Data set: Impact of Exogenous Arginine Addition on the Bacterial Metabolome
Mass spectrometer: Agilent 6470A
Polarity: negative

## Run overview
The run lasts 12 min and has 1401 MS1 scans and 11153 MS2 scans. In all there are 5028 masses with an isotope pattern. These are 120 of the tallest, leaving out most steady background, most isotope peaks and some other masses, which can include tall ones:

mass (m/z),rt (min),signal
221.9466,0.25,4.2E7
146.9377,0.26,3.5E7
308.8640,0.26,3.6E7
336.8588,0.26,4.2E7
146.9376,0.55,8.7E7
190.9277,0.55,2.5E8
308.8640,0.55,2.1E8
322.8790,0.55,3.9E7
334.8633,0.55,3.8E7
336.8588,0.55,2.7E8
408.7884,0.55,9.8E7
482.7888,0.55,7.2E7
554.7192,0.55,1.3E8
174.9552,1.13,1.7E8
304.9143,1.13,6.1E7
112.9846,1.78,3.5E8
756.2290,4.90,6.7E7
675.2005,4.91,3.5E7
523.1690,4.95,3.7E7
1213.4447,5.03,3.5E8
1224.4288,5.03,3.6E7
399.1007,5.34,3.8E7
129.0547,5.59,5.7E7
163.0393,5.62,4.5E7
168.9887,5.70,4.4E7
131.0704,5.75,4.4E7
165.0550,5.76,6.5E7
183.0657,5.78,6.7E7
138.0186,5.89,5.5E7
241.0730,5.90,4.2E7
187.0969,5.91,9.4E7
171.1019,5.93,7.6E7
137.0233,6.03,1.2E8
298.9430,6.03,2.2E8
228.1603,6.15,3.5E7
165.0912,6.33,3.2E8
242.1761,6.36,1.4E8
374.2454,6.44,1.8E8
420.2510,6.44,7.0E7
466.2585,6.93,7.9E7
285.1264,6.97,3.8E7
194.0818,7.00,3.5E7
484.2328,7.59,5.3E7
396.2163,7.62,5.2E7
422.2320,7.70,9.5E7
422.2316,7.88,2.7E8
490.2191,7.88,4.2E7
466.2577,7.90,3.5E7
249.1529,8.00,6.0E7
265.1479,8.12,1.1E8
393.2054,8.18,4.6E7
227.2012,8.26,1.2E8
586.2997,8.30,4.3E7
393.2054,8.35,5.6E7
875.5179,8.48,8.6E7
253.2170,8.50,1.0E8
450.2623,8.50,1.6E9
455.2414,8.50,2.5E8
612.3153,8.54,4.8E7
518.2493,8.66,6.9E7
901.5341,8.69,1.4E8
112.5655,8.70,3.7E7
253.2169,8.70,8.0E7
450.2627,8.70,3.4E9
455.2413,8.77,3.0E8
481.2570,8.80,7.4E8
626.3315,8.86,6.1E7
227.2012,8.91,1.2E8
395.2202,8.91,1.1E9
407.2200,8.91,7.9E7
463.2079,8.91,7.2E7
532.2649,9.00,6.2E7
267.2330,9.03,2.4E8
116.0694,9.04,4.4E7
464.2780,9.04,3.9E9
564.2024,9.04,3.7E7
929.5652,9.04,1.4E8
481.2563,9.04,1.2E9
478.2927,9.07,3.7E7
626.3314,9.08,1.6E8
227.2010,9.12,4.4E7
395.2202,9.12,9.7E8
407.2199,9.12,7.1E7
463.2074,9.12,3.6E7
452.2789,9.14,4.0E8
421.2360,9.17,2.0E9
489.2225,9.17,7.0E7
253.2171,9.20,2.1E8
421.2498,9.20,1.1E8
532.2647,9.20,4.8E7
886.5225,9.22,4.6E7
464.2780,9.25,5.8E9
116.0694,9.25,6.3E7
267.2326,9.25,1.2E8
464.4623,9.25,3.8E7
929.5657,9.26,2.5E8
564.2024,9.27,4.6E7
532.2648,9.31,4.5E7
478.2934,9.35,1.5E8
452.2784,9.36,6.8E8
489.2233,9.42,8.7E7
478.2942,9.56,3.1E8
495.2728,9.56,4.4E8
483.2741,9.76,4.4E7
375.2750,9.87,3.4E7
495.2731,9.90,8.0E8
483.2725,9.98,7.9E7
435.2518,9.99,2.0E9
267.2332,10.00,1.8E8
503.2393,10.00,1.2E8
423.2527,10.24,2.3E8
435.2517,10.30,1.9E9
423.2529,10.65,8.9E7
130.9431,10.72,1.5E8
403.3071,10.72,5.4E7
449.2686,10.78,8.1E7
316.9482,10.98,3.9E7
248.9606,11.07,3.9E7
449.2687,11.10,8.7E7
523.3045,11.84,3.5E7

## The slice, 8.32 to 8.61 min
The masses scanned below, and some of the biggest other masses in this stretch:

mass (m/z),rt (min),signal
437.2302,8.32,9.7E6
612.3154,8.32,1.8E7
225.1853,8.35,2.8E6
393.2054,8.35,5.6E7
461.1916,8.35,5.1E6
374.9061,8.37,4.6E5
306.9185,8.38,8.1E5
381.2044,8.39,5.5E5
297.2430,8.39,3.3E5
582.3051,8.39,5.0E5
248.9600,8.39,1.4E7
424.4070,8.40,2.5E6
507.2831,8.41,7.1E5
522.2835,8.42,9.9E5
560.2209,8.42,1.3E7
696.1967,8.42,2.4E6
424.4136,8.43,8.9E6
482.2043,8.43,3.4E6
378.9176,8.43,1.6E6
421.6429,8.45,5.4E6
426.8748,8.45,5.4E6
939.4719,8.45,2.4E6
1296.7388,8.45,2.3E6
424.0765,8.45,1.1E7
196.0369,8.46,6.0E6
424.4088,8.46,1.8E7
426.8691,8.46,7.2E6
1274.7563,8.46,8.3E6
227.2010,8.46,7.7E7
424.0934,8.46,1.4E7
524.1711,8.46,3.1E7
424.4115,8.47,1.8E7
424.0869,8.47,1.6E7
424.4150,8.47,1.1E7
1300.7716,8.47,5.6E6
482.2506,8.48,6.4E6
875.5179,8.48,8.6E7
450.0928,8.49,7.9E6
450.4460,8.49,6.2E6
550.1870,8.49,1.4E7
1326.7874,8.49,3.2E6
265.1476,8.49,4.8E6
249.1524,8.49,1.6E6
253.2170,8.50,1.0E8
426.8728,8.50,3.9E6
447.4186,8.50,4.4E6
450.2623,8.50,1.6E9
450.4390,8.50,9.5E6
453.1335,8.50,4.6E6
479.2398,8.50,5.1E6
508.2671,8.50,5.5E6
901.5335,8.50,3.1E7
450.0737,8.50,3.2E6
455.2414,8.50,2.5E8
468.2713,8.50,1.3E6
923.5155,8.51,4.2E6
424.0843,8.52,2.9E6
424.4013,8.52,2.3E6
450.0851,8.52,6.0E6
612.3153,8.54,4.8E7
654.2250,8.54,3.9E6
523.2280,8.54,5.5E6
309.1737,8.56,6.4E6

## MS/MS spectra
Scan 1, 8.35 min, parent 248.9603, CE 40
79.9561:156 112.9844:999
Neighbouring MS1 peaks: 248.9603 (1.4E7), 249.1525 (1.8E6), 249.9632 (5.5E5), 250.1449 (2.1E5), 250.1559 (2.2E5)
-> Composition C10H2O6P-; not identified further. May be an in-source fragment. Some main peaks are unassigned, so the spectrum may be mixed.

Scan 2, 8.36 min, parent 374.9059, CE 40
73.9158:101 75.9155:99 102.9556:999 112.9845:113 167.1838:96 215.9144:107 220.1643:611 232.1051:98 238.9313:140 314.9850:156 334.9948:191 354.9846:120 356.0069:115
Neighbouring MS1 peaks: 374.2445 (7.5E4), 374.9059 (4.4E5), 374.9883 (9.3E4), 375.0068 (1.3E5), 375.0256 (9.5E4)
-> Reads as inorganic or metal-containing ion. Estimated probability 0.65.

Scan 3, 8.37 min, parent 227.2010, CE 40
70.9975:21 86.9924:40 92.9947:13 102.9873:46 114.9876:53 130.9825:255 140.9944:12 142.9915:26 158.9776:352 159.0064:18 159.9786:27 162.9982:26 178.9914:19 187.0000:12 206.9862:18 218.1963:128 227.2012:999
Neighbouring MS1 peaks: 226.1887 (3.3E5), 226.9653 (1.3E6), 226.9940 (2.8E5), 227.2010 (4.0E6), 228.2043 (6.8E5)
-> Tentative composition C14H27O2-. A better scan would help confirm this.

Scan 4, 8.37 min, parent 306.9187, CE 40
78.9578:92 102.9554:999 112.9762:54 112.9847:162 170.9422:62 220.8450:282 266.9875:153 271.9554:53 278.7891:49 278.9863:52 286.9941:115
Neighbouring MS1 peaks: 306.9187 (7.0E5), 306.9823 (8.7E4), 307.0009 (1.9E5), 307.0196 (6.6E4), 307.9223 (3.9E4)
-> Reads as inorganic or metal-containing ion. Estimated probability 0.80.

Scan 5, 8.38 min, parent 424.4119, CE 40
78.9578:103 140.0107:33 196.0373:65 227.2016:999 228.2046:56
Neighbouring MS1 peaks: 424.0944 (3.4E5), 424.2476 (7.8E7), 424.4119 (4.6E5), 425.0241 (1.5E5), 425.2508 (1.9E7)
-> Tentative formulas, best first: C27H54NO2- 0.32. The spectrum may be mixed.

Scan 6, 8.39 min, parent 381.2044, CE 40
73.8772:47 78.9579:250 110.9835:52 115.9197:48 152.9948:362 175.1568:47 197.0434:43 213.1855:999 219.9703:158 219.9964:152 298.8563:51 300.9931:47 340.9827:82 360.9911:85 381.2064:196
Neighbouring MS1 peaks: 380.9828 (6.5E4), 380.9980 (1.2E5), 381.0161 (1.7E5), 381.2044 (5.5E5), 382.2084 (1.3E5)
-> Tentative composition C17H34O7P-. Estimated probability 0.72. Class: Glycerophospholipids.
Candidates for C17H35O7P [M-H]-, with the chance of each: CCCCCCCCCCCCC(=O)OCC(O)COP(=O)(O)OC (in silico): 10%; CCC(C)CCCCCCCCC(=O)OCC(O)COP(=O)(O)OC (in silico): 3%; something else: 87%
Peaks: 381.2064 C17H34O7P- precursor; 213.1855 C13H25O2-; 152.9948 C3H6O5P-; 110.9835 CH4O4P-; 78.9579 O3P-

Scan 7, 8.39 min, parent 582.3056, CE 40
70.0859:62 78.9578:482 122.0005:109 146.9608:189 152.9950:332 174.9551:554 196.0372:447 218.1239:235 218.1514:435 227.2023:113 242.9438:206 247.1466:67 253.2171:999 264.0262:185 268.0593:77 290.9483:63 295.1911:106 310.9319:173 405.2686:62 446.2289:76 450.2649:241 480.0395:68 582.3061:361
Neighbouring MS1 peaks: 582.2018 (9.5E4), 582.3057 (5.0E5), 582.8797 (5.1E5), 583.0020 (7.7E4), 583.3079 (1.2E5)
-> Tentative composition C26H49NO11P-. Estimated probability 0.84. The spectrum may be mixed.
Peaks: 582.3061 C26H49NO11P- precursor; 450.2649 C21H41NO7P-; 446.2289 C21H37NO7P-; 295.1911 C17H27O4-; 264.0262 C8H11NO7P-; 253.2171 C16H29O2-; 227.2023 C14H27O2-; 196.0372 C5H11NO5P-; 152.9950 C3H6O5P-; 122.0005 C2H5NO3P-; 78.9578 O3P-

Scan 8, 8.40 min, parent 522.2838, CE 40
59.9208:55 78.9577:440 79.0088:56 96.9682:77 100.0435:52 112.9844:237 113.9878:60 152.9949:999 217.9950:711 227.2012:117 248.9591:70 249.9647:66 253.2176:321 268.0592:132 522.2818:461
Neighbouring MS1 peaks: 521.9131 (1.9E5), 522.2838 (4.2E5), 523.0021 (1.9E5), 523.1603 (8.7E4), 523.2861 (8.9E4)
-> Likely the lipid LPS 18:1 (C24H46NO9P, [M-H]-). Estimated probability 0.89. The spectrum may be mixed.
Peaks: 522.2818 C24H45NO9P- precursor; 253.2176 C16H29O2-; 227.2012 C14H27O2-; 152.9949 C3H6O5P-; 96.9682 H2O4P-; 78.9577 O3P-

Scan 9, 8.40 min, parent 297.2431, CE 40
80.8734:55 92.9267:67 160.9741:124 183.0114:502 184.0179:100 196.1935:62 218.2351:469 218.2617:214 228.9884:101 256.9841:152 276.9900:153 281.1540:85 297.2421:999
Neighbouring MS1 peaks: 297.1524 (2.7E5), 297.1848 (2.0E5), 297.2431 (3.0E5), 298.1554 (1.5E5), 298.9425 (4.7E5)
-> Tentative composition C18H33O3-. This spectrum alone may not be enough to confirm it. The spectrum may be mixed.

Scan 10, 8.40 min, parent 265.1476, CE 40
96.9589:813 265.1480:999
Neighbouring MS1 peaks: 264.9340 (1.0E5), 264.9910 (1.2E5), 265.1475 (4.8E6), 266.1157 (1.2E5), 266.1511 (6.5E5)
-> Ion C12H25O4S-, likely [M-H]- of C12H26O4S; structure open. Estimated probability 0.73.
Candidates for C12H26O4S [M-H]-, with the chance of each: Dodecyl sulfate, CCCCCCCCCCCCOS(=O)(=O)O: 26%; dodecan-6-yl hydrogen sulfate, CCCCCCC(CCCCC)OS(=O)(=O)O: 6%; 4-methylundecyl hydrogen sulfate, CCCCCCCC(C)CCCOS(=O)(=O)O: 5%; 5-methylundecyl hydrogen sulfate, CCCCCCC(C)CCCCOS(=O)(=O)O: 5%; 7-methylundecyl hydrogen sulfate, CCCCC(C)CCCCCCOS(=O)(=O)O: 4%; something else: 54%
Peaks: 265.1480 C12H25O4S- precursor; 96.9589 HO4S-

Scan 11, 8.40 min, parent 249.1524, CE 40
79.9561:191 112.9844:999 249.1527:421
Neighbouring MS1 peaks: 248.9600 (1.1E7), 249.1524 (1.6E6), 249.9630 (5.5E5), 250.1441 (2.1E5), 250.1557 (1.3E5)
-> Composition C12H25O3S-; not identified further. Some main peaks are unassigned, so the spectrum may be mixed. The spectrum may be mixed.

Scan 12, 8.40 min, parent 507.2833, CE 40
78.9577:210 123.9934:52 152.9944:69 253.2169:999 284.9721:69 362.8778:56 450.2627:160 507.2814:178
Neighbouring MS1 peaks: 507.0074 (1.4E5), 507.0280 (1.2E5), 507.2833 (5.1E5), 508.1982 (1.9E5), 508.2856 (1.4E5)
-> Tentative composition C23H44N2O8P-. Estimated probability 0.62.
Candidates for C23H45N2O8P [M-H]-, with the chance of each: CCCCCCC=CCCCCCCCC(=O)OCC(COP(=O)(O)OCCN)OC(=O)CN (in silico): 5%; CCCCCCC=CCCCCCCCC(=O)OC(COC(=O)NC)COP(=O)(O)OCCN (in silico): 4%; CCCCCCC=CCCCCCCCC(=O)OCC(COP(=O)(O)OCCN)OC(=O)NC (in silico): 4%; something else: 87%
Peaks: 507.2814 C23H44N2O8P- precursor; 450.2627 C21H41NO7P-; 253.2169 C16H29O2-; 78.9577 O3P-

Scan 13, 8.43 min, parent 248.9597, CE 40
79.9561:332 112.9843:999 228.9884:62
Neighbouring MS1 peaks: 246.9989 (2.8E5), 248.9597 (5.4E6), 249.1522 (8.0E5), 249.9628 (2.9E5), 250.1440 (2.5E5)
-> Composition C10H2O6P-; not identified further. May be an in-source fragment. Some main peaks are unassigned, so the spectrum may be mixed.

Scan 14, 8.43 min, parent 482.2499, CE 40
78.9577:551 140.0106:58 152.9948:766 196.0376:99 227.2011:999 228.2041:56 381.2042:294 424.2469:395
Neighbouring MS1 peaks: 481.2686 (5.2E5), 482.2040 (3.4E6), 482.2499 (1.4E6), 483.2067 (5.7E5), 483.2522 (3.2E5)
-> Tentative composition C21H41NO9P-. Estimated probability 0.79. The spectrum may be mixed.
Peaks: 424.2469 C19H39NO7P-; 381.2042 C17H34O7P-; 227.2011 C14H27O2-; 196.0376 C5H11NO5P-; 152.9948 C3H6O5P-; 140.0106 C2H7NO4P-; 78.9577 O3P-

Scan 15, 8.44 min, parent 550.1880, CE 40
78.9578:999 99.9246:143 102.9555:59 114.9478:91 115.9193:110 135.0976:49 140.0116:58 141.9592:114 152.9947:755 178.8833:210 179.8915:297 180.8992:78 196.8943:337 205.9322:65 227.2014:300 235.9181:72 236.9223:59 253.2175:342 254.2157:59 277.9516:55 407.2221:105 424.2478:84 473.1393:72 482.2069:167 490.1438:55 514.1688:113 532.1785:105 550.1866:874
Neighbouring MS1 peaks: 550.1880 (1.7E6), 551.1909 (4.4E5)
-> Precursor loses H2O to 532.1785, 2 H2O to 514.1688.

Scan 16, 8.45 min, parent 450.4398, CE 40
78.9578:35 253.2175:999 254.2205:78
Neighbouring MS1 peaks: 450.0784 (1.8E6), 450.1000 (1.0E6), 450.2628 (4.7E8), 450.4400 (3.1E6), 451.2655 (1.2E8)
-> Tentative formulas, best first: C28H56N3O- 0.37. The spectrum may be mixed.

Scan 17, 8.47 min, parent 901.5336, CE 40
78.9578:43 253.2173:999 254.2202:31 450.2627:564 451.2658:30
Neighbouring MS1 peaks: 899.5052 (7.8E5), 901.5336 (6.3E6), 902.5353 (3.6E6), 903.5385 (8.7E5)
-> Tentative composition C42H83N2O14P2-. Estimated probability 0.85.
Peaks: 253.2173 C16H29O2-; 78.9578 O3P-

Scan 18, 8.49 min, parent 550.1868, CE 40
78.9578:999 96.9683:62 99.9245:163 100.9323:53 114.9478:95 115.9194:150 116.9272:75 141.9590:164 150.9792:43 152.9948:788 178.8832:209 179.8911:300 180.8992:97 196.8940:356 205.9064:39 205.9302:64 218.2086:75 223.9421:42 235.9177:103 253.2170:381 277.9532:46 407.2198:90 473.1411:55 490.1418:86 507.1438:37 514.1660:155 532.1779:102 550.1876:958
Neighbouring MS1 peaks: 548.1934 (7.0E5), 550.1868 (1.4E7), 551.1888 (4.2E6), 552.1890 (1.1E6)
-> Precursor loses H2O to 532.1779, 2 H2O to 514.1660.

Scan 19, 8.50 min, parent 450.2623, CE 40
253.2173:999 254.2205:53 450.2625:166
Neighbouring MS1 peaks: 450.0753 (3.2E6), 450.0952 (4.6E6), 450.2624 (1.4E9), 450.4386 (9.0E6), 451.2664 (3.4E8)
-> [M-H]- of LPE 16:1, C21H42NO7P (rule-based lipid annotation).
Peaks: 450.2625 C21H41NO7P- precursor; 253.2173 C16H29O2-

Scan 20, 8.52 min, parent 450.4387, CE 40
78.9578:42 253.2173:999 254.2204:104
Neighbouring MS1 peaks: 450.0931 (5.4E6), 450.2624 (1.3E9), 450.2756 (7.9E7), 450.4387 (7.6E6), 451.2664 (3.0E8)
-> Tentative formulas, best first: C28H56N3O- 0.18. The spectrum may be mixed.

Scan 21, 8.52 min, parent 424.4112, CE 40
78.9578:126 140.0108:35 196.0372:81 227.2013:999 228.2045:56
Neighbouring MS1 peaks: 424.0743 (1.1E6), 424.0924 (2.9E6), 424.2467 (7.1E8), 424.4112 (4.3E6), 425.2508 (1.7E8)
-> Tentative formulas, best first: C27H54NO2- 0.22. The spectrum may be mixed.

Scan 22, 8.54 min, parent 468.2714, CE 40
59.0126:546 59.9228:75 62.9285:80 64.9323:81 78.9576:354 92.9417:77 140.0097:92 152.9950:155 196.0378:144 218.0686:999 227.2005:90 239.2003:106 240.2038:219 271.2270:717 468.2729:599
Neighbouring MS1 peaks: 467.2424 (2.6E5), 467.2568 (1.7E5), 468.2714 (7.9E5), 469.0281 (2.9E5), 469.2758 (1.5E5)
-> A weak lead: LPE 16:0;O, C21H44NO8P, [M-H]-. Estimated probability 0.78.
Peaks: 468.2729 C21H43NO8P- precursor; 271.2270 C16H31O3-; 239.2003 C15H27O2-; 227.2005 C14H27O2-; 152.9950 C3H6O5P-; 140.0097 C2H7NO4P-; 78.9576 O3P-; 59.0126 C2H3O2-

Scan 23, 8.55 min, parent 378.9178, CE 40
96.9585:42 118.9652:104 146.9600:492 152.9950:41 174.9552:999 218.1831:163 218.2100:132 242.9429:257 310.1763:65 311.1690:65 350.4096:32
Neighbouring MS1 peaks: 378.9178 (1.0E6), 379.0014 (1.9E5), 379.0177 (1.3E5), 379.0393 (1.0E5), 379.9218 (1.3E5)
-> Reads as inorganic or metal-containing ion. Estimated probability 0.80.

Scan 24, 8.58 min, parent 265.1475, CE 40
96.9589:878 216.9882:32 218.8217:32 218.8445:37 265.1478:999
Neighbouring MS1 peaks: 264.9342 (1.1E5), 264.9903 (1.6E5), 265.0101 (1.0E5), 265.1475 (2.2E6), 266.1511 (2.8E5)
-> Tentative composition C12H25O4S-. Estimated probability 0.58.
Candidates for C12H26O4S [M-H]-, with the chance of each: Dodecyl sulfate, CCCCCCCCCCCCOS(=O)(=O)O: 29%; something else: 71%
Peaks: 265.1478 C12H25O4S- precursor; 96.9589 HO4S-

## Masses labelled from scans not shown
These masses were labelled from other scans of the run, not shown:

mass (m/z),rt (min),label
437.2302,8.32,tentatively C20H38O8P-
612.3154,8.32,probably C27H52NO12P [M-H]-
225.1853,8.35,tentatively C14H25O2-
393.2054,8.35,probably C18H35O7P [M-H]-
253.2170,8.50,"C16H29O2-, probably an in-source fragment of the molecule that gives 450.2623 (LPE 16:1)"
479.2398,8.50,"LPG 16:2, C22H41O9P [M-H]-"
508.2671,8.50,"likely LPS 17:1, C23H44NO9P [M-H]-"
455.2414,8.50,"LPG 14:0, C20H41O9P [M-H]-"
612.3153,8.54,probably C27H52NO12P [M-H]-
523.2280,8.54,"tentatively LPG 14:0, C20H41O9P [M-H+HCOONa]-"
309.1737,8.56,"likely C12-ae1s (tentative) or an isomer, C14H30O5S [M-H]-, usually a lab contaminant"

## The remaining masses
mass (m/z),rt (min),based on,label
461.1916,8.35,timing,probably [M-H+HCOONa]- of the molecule that gives 393.2054 (C18H35O7P)
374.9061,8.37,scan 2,probably an inorganic or metal-containing ion
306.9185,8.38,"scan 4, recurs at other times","probably an inorganic or metal-containing ion (perhaps background, or a peak's tail)"
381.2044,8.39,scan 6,tentatively C17H34O7P-
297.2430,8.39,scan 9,tentatively C18H33O3- (the spectrum may be mixed)
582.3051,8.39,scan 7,tentatively C26H49NO11P- (the spectrum may be mixed)
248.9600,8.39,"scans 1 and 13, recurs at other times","probably C10H2O6P- (the spectrum may be mixed) (perhaps background, or a peak's tail)"
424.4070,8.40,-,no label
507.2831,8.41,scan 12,tentatively C23H44N2O8P-
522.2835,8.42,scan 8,"likely LPS 18:1, C24H46NO9P [M-H]- (the spectrum may be mixed)"
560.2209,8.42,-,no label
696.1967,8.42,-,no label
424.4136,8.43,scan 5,no label
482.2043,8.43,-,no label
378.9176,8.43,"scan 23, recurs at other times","probably an inorganic or metal-containing ion (perhaps background, or a peak's tail)"
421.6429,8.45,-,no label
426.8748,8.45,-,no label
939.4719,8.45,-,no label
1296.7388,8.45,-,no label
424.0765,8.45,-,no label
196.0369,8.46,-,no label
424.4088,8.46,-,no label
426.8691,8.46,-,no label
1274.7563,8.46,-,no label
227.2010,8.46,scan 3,tentatively C14H27O2-
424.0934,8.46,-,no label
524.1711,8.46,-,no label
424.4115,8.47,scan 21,no label
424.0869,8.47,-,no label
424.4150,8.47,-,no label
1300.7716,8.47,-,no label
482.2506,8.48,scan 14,tentatively C21H41NO9P- (the spectrum may be mixed)
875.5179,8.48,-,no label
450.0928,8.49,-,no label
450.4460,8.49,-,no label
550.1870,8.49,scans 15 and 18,no label
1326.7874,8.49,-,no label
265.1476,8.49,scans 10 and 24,probably C12H26O4S [M-H]-
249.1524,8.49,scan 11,probably C12H25O3S- (the spectrum may be mixed)
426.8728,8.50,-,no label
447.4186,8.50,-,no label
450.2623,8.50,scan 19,"LPE 16:1, C21H42NO7P [M-H]-"
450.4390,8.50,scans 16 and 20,no label
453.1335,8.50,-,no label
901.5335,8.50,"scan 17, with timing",probably [2M-H]- of the molecule that gives 450.2623 (LPE 16:1)
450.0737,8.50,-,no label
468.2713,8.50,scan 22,"tentatively LPE 16:0;O, C21H44NO8P [M-H]-"
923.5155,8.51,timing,probably [2M+Na-2H]- of the molecule that gives 450.2623 (LPE 16:1)
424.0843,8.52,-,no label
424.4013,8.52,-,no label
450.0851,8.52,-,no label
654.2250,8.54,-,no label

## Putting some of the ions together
- At 8.35 min, 2 masses probably come from one molecule, C18H35O7P: 393.2054 [M-H]- and 461.1916 [M-H+HCOONa]-.
- At 8.50 min, 4 masses probably come from one molecule, LPE 16:1 (C21H42NO7P): 450.2623 [M-H]-, 901.5335 [2M-H]-, 923.5155 [2M+Na-2H]- and 253.2170 fragment.